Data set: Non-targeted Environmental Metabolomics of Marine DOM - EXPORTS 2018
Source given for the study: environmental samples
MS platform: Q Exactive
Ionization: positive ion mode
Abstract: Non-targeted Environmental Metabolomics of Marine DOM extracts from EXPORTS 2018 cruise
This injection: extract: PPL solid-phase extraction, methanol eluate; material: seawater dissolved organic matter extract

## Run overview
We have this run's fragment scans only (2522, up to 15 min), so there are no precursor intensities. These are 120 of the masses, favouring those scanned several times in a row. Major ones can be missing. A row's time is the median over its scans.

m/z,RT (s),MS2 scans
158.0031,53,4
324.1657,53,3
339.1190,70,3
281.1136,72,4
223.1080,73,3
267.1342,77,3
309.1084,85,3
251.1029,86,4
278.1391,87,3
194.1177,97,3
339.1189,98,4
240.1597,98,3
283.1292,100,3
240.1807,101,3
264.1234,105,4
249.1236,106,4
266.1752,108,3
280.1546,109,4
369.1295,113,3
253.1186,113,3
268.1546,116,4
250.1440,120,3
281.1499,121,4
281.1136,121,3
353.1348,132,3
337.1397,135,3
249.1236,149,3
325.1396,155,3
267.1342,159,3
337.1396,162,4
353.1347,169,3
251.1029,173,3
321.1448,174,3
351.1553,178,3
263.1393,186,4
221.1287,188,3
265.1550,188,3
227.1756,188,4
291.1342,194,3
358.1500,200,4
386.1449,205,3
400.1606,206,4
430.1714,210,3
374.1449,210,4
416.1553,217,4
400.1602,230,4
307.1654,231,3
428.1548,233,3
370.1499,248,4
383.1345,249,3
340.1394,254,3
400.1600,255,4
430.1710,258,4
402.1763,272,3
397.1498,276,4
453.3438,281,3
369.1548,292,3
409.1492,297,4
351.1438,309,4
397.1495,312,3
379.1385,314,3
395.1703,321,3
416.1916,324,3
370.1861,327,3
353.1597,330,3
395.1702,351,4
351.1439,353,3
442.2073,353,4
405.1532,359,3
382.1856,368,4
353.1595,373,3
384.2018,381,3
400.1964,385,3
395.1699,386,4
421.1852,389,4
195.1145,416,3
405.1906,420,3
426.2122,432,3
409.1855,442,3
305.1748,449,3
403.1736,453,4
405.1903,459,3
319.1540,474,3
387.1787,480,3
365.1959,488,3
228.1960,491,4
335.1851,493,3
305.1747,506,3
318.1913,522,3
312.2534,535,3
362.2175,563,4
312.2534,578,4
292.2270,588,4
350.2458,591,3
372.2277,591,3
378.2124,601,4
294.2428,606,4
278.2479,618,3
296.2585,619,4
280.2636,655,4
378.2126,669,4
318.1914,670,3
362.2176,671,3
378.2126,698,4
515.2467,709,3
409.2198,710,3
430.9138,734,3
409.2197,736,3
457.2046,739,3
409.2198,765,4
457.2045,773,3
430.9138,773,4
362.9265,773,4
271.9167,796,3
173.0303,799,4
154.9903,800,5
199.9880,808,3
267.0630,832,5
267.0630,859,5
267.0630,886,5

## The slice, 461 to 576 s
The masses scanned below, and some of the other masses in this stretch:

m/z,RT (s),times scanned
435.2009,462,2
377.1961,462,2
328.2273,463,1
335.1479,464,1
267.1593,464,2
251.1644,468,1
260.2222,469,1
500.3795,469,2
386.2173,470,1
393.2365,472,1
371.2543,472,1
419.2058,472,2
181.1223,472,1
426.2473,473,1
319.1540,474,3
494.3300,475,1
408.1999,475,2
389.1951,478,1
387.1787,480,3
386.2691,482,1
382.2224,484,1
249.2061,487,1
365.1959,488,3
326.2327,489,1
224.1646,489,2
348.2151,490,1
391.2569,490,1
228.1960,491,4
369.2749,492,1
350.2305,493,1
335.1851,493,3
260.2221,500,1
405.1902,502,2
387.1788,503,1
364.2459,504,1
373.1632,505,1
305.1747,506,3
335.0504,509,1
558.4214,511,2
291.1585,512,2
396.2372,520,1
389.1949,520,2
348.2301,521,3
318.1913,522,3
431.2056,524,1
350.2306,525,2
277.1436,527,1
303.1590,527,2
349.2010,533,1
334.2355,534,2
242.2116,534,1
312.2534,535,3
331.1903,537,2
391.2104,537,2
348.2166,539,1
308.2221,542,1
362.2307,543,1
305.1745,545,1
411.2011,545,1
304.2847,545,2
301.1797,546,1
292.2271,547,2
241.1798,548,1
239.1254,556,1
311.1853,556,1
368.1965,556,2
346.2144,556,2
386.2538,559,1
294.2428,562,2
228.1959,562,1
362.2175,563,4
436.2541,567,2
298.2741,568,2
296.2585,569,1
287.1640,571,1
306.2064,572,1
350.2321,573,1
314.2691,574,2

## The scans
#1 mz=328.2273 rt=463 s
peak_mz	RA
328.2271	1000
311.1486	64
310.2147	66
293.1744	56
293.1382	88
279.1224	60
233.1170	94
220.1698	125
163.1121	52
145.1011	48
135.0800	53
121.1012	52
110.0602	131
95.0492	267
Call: Ion formula C21H30NO2+; adduct and structure open. Confidence 0.91.
Fragment ions:
95.0492: C6H7O+
110.0602: C6H8NO+
121.1012: C9H13+
135.0800: C9H11O+
145.1011: C11H13+
163.1121: C11H15O+
220.1698: C14H22NO+
328.2271: C21H30NO2+ precursor

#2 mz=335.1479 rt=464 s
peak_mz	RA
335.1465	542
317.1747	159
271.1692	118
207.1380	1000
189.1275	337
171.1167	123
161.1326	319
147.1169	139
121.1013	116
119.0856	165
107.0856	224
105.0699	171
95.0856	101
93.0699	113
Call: Best ion formula, uncertain: C16H24NaO6+. This ion alone may not settle the call. Confidence 0.74.
Fragment ions:
93.0699: C7H9+
95.0856: C7H11+
105.0699: C8H9+
107.0856: C8H11+
119.0856: C9H11+
121.1013: C9H13+
147.1169: C11H15+
161.1326: C12H17+
171.1167: C13H15+
189.1275: C13H17O+
207.1380: C13H19O2+
335.1465: C16H24NaO6+ precursor

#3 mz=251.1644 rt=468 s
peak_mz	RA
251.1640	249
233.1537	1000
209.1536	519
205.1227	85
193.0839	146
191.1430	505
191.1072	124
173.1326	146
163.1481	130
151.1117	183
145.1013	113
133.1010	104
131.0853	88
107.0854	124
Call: Likely formula C15H22O3 ([M+H]+, ion C15H23O3+). Confidence 0.90.
Fragment ions:
107.0854: C8H11+
131.0853: C10H11+
133.1010: C10H13+
145.1013: C11H13+
151.1117: C10H15O+
163.1481: C12H19+
173.1326: C13H17+
191.1072: C12H15O2+
191.1430: C13H19O+
205.1227: C13H17O2+
209.1536: C13H21O2+
233.1537: C15H21O2+
251.1640: C15H23O3+ precursor

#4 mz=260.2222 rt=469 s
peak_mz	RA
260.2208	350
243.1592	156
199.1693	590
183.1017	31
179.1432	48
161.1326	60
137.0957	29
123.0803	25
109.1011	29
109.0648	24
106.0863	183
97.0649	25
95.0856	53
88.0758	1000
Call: Likely formula C14H29NO3 ([M+H]+, ion C14H30NO3+). Confidence 0.95.
Ranked candidates for C14H29NO3 [M+H]+:
N,N-bis(2-hydroxyethyl)decanamide, CCCCCCCCCC(=O)N(CCO)CCO (37%)
2-(2-hydroxyethylamino)ethyl decanoate, CCCCCCCCCC(=O)OCCNCCO (8%)
something else (55%)
Fragment ions:
88.0758: C4H10NO+
95.0856: C7H11+
106.0863: C4H12NO2+
161.1326: C12H17+
179.1432: C12H19O+
199.1693: C12H23O2+
260.2208: C14H30NO3+ precursor

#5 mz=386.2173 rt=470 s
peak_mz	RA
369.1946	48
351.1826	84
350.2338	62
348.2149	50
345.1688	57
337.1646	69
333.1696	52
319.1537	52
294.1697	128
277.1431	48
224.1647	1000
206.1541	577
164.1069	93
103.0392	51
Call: Likely formula C19H31NO7 ([M+H]+, ion C19H32NO7+). Confidence 0.92.
Fragment ions:
103.0392: C4H7O3+
164.1069: C10H14NO+
206.1541: C13H20NO+
224.1647: C13H22NO2+
277.1431: C16H21O4+
294.1697: C16H24NO4+
319.1537: C18H23O5+
333.1696: C19H25O5+
337.1646: C18H25O6+

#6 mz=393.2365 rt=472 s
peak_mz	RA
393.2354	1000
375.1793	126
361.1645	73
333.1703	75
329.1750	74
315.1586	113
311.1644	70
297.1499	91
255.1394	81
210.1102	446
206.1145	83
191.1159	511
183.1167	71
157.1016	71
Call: By mass alone: 157.1016 C12H13+. Formula: undetermined. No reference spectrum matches.

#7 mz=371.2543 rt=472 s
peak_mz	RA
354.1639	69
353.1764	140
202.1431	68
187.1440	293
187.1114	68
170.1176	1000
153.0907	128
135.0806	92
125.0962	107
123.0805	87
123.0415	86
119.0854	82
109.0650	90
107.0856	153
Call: Best ion formula, uncertain: C19H35N2O5+. Confidence 0.59.
Fragment ions:
107.0856: C8H11+
109.0650: C7H9O+
119.0854: C9H11+
125.0962: C8H13O+
135.0806: C9H11O+
153.0907: C9H13O2+
170.1176: C9H16NO2+
187.1114: C13H15O+
187.1440: C9H19N2O2+
202.1431: C10H20NO3+

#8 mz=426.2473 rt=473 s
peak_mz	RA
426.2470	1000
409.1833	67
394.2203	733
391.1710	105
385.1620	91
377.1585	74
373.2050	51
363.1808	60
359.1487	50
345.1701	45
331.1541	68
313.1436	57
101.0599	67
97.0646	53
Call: Neutral losses: CH4O to 394.2203. By mass alone: 101.0599 C5H9O2+, 97.0646 C6H9O+. Formula: undetermined. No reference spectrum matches.

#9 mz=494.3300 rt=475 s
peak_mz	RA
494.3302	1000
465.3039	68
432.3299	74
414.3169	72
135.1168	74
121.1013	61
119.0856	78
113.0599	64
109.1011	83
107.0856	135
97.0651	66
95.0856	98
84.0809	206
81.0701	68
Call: Best ion formula, uncertain: C28H48NO4S+. Confidence 0.89.
Fragment ions:
81.0701: C6H9+
84.0809: C5H10N+
95.0856: C7H11+
97.0651: C6H9O+
107.0856: C8H11+
109.1011: C8H13+
113.0599: C6H9O2+
119.0856: C9H11+
121.1013: C9H13+
135.1168: C10H15+
432.3299: C27H46NOS+
465.3039: C27H45O4S+
494.3302: C28H48NO4S+ precursor

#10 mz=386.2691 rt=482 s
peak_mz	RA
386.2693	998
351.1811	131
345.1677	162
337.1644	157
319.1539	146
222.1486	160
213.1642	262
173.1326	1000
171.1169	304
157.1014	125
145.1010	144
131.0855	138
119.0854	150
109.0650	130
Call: Ion formula C24H36NO3+; adduct and structure open. Confidence 1.00.
Fragment ions:
109.0650: C7H9O+
119.0854: C9H11+
131.0855: C10H11+
145.1010: C11H13+
157.1014: C12H13+
171.1169: C13H15+
173.1326: C13H17+
213.1642: C16H21+
222.1486: C13H20NO2+
386.2693: C24H36NO3+ precursor

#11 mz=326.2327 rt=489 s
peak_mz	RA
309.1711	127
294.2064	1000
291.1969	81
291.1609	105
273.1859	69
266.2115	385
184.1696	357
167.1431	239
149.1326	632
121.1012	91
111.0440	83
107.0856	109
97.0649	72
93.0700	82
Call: Ion formula C18H32NO4+; adduct and structure open. Confidence 1.00.
Fragment ions:
93.0700: C7H9+
97.0649: C6H9O+
107.0856: C8H11+
111.0440: C6H7O2+
121.1012: C9H13+
149.1326: C11H17+
167.1431: C11H19O+
184.1696: C11H22NO+
266.2115: C16H28NO2+
273.1859: C18H25O2+
294.2064: C17H28NO3+

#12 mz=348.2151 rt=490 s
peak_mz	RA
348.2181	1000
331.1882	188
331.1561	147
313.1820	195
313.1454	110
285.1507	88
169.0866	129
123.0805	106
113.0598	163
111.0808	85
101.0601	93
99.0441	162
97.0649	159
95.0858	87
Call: Neutral losses: NH3 to 331.1882. By mass alone: 113.0598 C6H9O2+, 111.0808 C7H11O+, 101.0601 C5H9O2+, 99.0441 C5H7O2+, 97.0649 C6H9O+, 95.0858 C7H11+. Formula: undetermined. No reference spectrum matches.

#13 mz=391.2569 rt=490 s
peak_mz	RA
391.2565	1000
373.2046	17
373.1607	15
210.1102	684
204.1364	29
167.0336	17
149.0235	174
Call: Best ion formula, uncertain: C20H36N2NaO4+. Confidence 0.81.
Fragment ions:
149.0235: C8H5O3+
204.1364: C11H19NNaO+
210.1102: C9H17NNaO3+
391.2565: C20H36N2NaO4+ precursor

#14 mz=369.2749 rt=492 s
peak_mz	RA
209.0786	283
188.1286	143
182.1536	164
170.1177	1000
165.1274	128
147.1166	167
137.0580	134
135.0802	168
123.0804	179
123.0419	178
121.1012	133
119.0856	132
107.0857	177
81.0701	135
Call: Best ion formula, uncertain: C20H37N2O4+. Confidence 0.56.
Fragment ions:
81.0701: C6H9+
107.0857: C8H11+
119.0856: C9H11+
121.1012: C9H13+
135.0802: C9H11O+
147.1166: C11H15+
165.1274: C11H17O+
170.1177: C9H16NO2+
182.1536: C11H20NO+
188.1286: C9H18NO3+

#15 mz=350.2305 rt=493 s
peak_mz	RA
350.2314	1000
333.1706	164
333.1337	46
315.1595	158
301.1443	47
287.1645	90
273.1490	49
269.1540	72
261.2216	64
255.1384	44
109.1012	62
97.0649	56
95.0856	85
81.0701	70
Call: Ion formula C18H33NNaO4+; adduct and structure open. This ion alone may not settle the call. Confidence 0.96.
Fragment ions:
81.0701: C6H9+
95.0856: C7H11+
97.0649: C6H9O+
109.1012: C8H13+
261.2216: C18H29O+
350.2314: C18H33NNaO4+ precursor

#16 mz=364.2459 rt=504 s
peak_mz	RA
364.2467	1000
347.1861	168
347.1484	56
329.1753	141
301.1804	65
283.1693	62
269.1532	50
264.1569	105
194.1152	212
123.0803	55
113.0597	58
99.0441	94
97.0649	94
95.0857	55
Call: Best ion formula, uncertain: C19H35NNaO4+. This ion alone may not settle the call. Confidence 0.61.
Fragment ions:
95.0857: C7H11+
97.0649: C6H9O+
99.0441: C5H7O2+
113.0597: C6H9O2+
194.1152: C9H17NNaO2+
264.1569: C13H23NNaO3+
364.2467: C19H35NNaO4+ precursor

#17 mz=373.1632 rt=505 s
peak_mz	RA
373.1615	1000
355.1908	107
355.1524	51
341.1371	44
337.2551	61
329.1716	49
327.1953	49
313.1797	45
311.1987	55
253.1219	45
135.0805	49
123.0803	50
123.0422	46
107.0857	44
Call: Best ion formula, uncertain: C19H26NaO6+. This ion alone may not settle the call. Confidence 0.70.
Fragment ions:
107.0857: C8H11+
123.0422: C5H8NaO2+
135.0805: C9H11O+
253.1219: C17H17O2+
329.1716: C18H26NaO4+
341.1371: C18H22NaO5+
355.1524: C19H24NaO5+
373.1615: C19H26NaO6+ precursor

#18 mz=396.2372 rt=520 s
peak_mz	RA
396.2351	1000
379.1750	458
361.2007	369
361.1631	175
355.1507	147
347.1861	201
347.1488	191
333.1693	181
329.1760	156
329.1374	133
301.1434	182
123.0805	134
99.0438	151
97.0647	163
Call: Neutral losses: H2O + NH3 to 361.2007. By mass alone: 99.0438 C5H7O2+, 97.0647 C6H9O+. Formula: undetermined. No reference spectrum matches.

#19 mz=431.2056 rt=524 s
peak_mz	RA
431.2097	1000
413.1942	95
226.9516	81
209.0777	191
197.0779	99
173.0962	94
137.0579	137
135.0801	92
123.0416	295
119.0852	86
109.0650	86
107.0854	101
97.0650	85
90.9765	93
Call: Neutral losses: H2O to 413.1942. By mass alone: 135.0801 C9H11O+, 119.0852 C9H11+, 109.0650 C7H9O+, 107.0854 C8H11+, 97.0650 C6H9O+. Formula: undetermined. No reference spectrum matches.

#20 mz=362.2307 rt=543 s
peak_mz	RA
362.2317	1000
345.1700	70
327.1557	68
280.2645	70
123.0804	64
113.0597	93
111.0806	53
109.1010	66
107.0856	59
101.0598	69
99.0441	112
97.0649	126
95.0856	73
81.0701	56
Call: Best ion formula, uncertain: C19H33NNaO4+. This ion alone may not settle the call. Confidence 0.88.
Fragment ions:
81.0701: C6H9+
95.0856: C7H11+
97.0649: C6H9O+
99.0441: C5H7O2+
101.0598: C5H9O2+
107.0856: C8H11+
109.1010: C8H13+
111.0806: C7H11O+
113.0597: C6H9O2+
362.2317: C19H33NNaO4+ precursor

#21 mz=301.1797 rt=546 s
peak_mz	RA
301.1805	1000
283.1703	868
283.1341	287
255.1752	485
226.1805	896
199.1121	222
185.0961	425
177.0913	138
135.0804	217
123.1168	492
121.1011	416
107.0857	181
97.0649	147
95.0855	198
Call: Ion formula C19H25O3+; adduct and structure open. Confidence 1.00.
Fragment ions:
95.0855: C7H11+
97.0649: C6H9O+
107.0857: C8H11+
121.1011: C9H13+
123.1168: C9H15+
135.0804: C9H11O+
177.0913: C11H13O2+
185.0961: C13H13O+
199.1121: C14H15O+
255.1752: C18H23O+
283.1703: C19H23O2+
301.1805: C19H25O3+ precursor

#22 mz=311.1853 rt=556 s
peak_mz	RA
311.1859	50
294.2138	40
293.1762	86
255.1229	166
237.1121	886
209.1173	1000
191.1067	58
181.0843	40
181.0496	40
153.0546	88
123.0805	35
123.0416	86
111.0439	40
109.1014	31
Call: Best ion formula, uncertain: C17H27O5+. Confidence 0.89.
Fragment ions:
111.0439: C6H7O2+
153.0546: C8H9O3+
191.1067: C12H15O2+
209.1173: C12H17O3+
237.1121: C13H17O4+
255.1229: C13H19O5+
311.1859: C17H27O5+ precursor

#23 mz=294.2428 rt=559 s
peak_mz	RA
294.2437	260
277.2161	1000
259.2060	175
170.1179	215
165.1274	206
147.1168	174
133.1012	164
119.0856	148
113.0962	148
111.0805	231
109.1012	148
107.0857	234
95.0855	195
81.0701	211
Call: Ion formula C18H32NO2+; adduct and structure open. Confidence 1.00.
Fragment ions:
81.0701: C6H9+
95.0855: C7H11+
107.0857: C8H11+
109.1012: C8H13+
111.0805: C7H11O+
113.0962: C7H13O+
119.0856: C9H11+
133.1012: C10H13+
147.1168: C11H15+
165.1274: C11H17O+
170.1179: C9H16NO2+
259.2060: C18H27O+
277.2161: C18H29O2+
294.2437: C18H32NO2+ precursor

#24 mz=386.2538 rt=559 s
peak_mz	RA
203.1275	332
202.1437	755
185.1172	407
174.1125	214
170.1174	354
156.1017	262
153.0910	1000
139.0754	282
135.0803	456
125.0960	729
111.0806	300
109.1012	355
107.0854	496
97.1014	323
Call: Ion formula C20H36NO6+; adduct and structure open. Confidence 0.99.
Fragment ions:
97.1014: C7H13+
107.0854: C8H11+
109.1012: C8H13+
111.0806: C7H11O+
125.0960: C8H13O+
135.0803: C9H11O+
139.0754: C8H11O2+
153.0910: C9H13O2+
156.1017: C8H14NO2+
170.1174: C9H16NO2+
174.1125: C8H16NO3+
185.1172: C10H17O3+
202.1437: C10H20NO3+
203.1275: C10H19O4+

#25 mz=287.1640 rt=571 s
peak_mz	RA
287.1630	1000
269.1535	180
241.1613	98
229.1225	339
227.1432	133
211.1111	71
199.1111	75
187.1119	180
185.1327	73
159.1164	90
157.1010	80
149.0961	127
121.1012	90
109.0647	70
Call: Ion formula C18H23O3+; adduct and structure open. Confidence 1.00.
Fragment ions:
109.0647: C7H9O+
121.1012: C9H13+
149.0961: C10H13O+
157.1010: C12H13+
159.1164: C12H15+
185.1327: C14H17+
187.1119: C13H15O+
199.1111: C14H15O+
211.1111: C15H15O+
227.1432: C16H19O+
229.1225: C15H17O2+
269.1535: C18H21O2+
287.1630: C18H23O3+ precursor

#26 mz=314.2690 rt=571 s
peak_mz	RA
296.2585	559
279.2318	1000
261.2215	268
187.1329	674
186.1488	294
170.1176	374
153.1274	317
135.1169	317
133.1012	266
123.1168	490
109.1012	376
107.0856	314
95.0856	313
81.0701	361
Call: Ion formula C18H36NO3+; adduct and structure open. Confidence 1.00.
Fragment ions:
81.0701: C6H9+
95.0856: C7H11+
107.0856: C8H11+
109.1012: C8H13+
123.1168: C9H15+
133.1012: C10H13+
135.1169: C10H15+
153.1274: C10H17O+
170.1176: C9H16NO2+
186.1488: C10H20NO2+
187.1329: C10H19O3+
261.2215: C18H29O+
279.2318: C18H31O2+
296.2585: C18H34NO2+

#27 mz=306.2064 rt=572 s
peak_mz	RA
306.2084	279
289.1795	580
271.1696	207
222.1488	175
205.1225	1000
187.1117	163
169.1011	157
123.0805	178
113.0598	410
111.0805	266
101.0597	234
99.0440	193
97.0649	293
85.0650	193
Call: Ion formula C18H28NO3+; adduct and structure open. Confidence 1.00.
Fragment ions:
85.0650: C5H9O+
97.0649: C6H9O+
99.0440: C5H7O2+
101.0597: C5H9O2+
111.0805: C7H11O+
113.0598: C6H9O2+
187.1117: C13H15O+
205.1225: C13H17O2+
222.1488: C13H20NO2+
271.1696: C18H23O2+
289.1795: C18H25O3+
306.2084: C18H28NO3+ precursor

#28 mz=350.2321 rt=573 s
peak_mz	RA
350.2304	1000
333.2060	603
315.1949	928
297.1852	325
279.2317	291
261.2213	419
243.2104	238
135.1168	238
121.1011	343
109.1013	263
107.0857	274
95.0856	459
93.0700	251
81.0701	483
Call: Neutral losses: NH3 to 333.2060, H2O + NH3 to 315.1949. Candidate ion formulas, none certain: C20H32NO4+ 0.86. If right, neutral C20H28O4, [M+NH4]+. If C20H32NO4+: fragments: 333.2060 C20H29O4+, 315.1949 C20H27O3+, 297.1852 C20H25O2+, 279.2317 C18H31O2+, 261.2213 C18H29O+, 243.2104 C18H27+, 135.1168 C10H15+, 121.1011 C9H13+, 109.1013 C8H13+, 107.0857 C8H11+, 95.0856 C7H11+, 93.0700 C7H9+, 81.0701 C6H9+. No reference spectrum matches.

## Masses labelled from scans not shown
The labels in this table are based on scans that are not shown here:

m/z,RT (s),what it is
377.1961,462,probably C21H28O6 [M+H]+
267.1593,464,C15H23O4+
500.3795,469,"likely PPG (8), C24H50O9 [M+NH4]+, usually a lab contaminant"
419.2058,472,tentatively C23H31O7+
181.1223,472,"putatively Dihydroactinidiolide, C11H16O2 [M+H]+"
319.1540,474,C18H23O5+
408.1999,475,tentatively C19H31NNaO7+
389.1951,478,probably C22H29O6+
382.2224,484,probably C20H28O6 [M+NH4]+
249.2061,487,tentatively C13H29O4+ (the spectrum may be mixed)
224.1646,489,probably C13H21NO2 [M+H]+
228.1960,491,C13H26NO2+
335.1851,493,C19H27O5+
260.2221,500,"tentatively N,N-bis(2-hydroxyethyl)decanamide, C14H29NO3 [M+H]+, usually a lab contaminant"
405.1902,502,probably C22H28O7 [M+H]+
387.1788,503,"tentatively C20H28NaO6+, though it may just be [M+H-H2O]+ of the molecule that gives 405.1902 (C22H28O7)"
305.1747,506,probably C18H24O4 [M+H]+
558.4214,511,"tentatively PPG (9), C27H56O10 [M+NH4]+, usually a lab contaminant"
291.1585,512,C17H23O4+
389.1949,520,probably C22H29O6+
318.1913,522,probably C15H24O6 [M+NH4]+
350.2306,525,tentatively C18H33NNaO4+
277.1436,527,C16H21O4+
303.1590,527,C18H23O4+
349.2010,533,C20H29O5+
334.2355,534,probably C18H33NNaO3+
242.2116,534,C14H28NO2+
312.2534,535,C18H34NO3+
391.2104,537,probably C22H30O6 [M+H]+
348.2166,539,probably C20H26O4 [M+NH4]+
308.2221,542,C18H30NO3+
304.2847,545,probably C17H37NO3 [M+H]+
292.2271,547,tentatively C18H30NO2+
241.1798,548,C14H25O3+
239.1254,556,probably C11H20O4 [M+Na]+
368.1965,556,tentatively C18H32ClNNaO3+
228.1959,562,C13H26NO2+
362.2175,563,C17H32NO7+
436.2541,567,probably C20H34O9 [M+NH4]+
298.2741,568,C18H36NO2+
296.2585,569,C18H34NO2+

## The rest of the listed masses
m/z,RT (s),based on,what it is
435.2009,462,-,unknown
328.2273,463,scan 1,C21H30NO2+
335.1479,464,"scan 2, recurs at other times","tentatively C16H24NaO6+ (perhaps background, or a peak's tail)"
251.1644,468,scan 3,probably C15H22O3 [M+H]+
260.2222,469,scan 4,probably C14H29NO3 [M+H]+
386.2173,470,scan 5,probably C19H31NO7 [M+H]+
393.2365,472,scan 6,unknown
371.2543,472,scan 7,tentatively C19H35N2O5+
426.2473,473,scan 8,unknown
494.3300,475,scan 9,tentatively C28H48NO4S+
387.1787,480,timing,probably [M+Na]+ of the molecule that gives 382.2224 (C20H28O6)
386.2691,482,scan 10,C24H36NO3+
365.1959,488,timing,probably [M+H]+ of the molecule that gives 382.2224 (C20H28O6)
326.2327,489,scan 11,C18H32NO4+
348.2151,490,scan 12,unknown
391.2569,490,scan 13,tentatively C20H36N2NaO4+
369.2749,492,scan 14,tentatively C20H37N2O4+
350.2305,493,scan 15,probably C18H33NNaO4+
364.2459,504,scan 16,tentatively C19H35NNaO4+
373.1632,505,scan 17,tentatively C19H26NaO6+
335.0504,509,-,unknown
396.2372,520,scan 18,unknown
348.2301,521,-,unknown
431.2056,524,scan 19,unknown
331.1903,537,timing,probably [M+H]+ of the molecule that gives 348.2166 (C20H26O4)
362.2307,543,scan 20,tentatively C19H33NNaO4+
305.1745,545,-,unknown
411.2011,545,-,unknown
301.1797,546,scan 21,C19H25O3+
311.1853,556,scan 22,tentatively C17H27O5+
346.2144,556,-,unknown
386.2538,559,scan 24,C20H36NO6+
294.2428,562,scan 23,C18H32NO2+
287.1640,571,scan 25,C18H23O3+
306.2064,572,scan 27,C18H28NO3+
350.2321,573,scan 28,unknown
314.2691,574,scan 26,C18H36NO3+

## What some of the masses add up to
- At 484 s, 3 masses probably come from one molecule, C20H28O6: 382.2224 [M+NH4]+, 365.1959 [M+H]+ and 387.1787 [M+Na]+.
- At 539 s, 2 masses probably come from one molecule, C20H26O4: 348.2166 [M+NH4]+ and 331.1903 [M+H]+.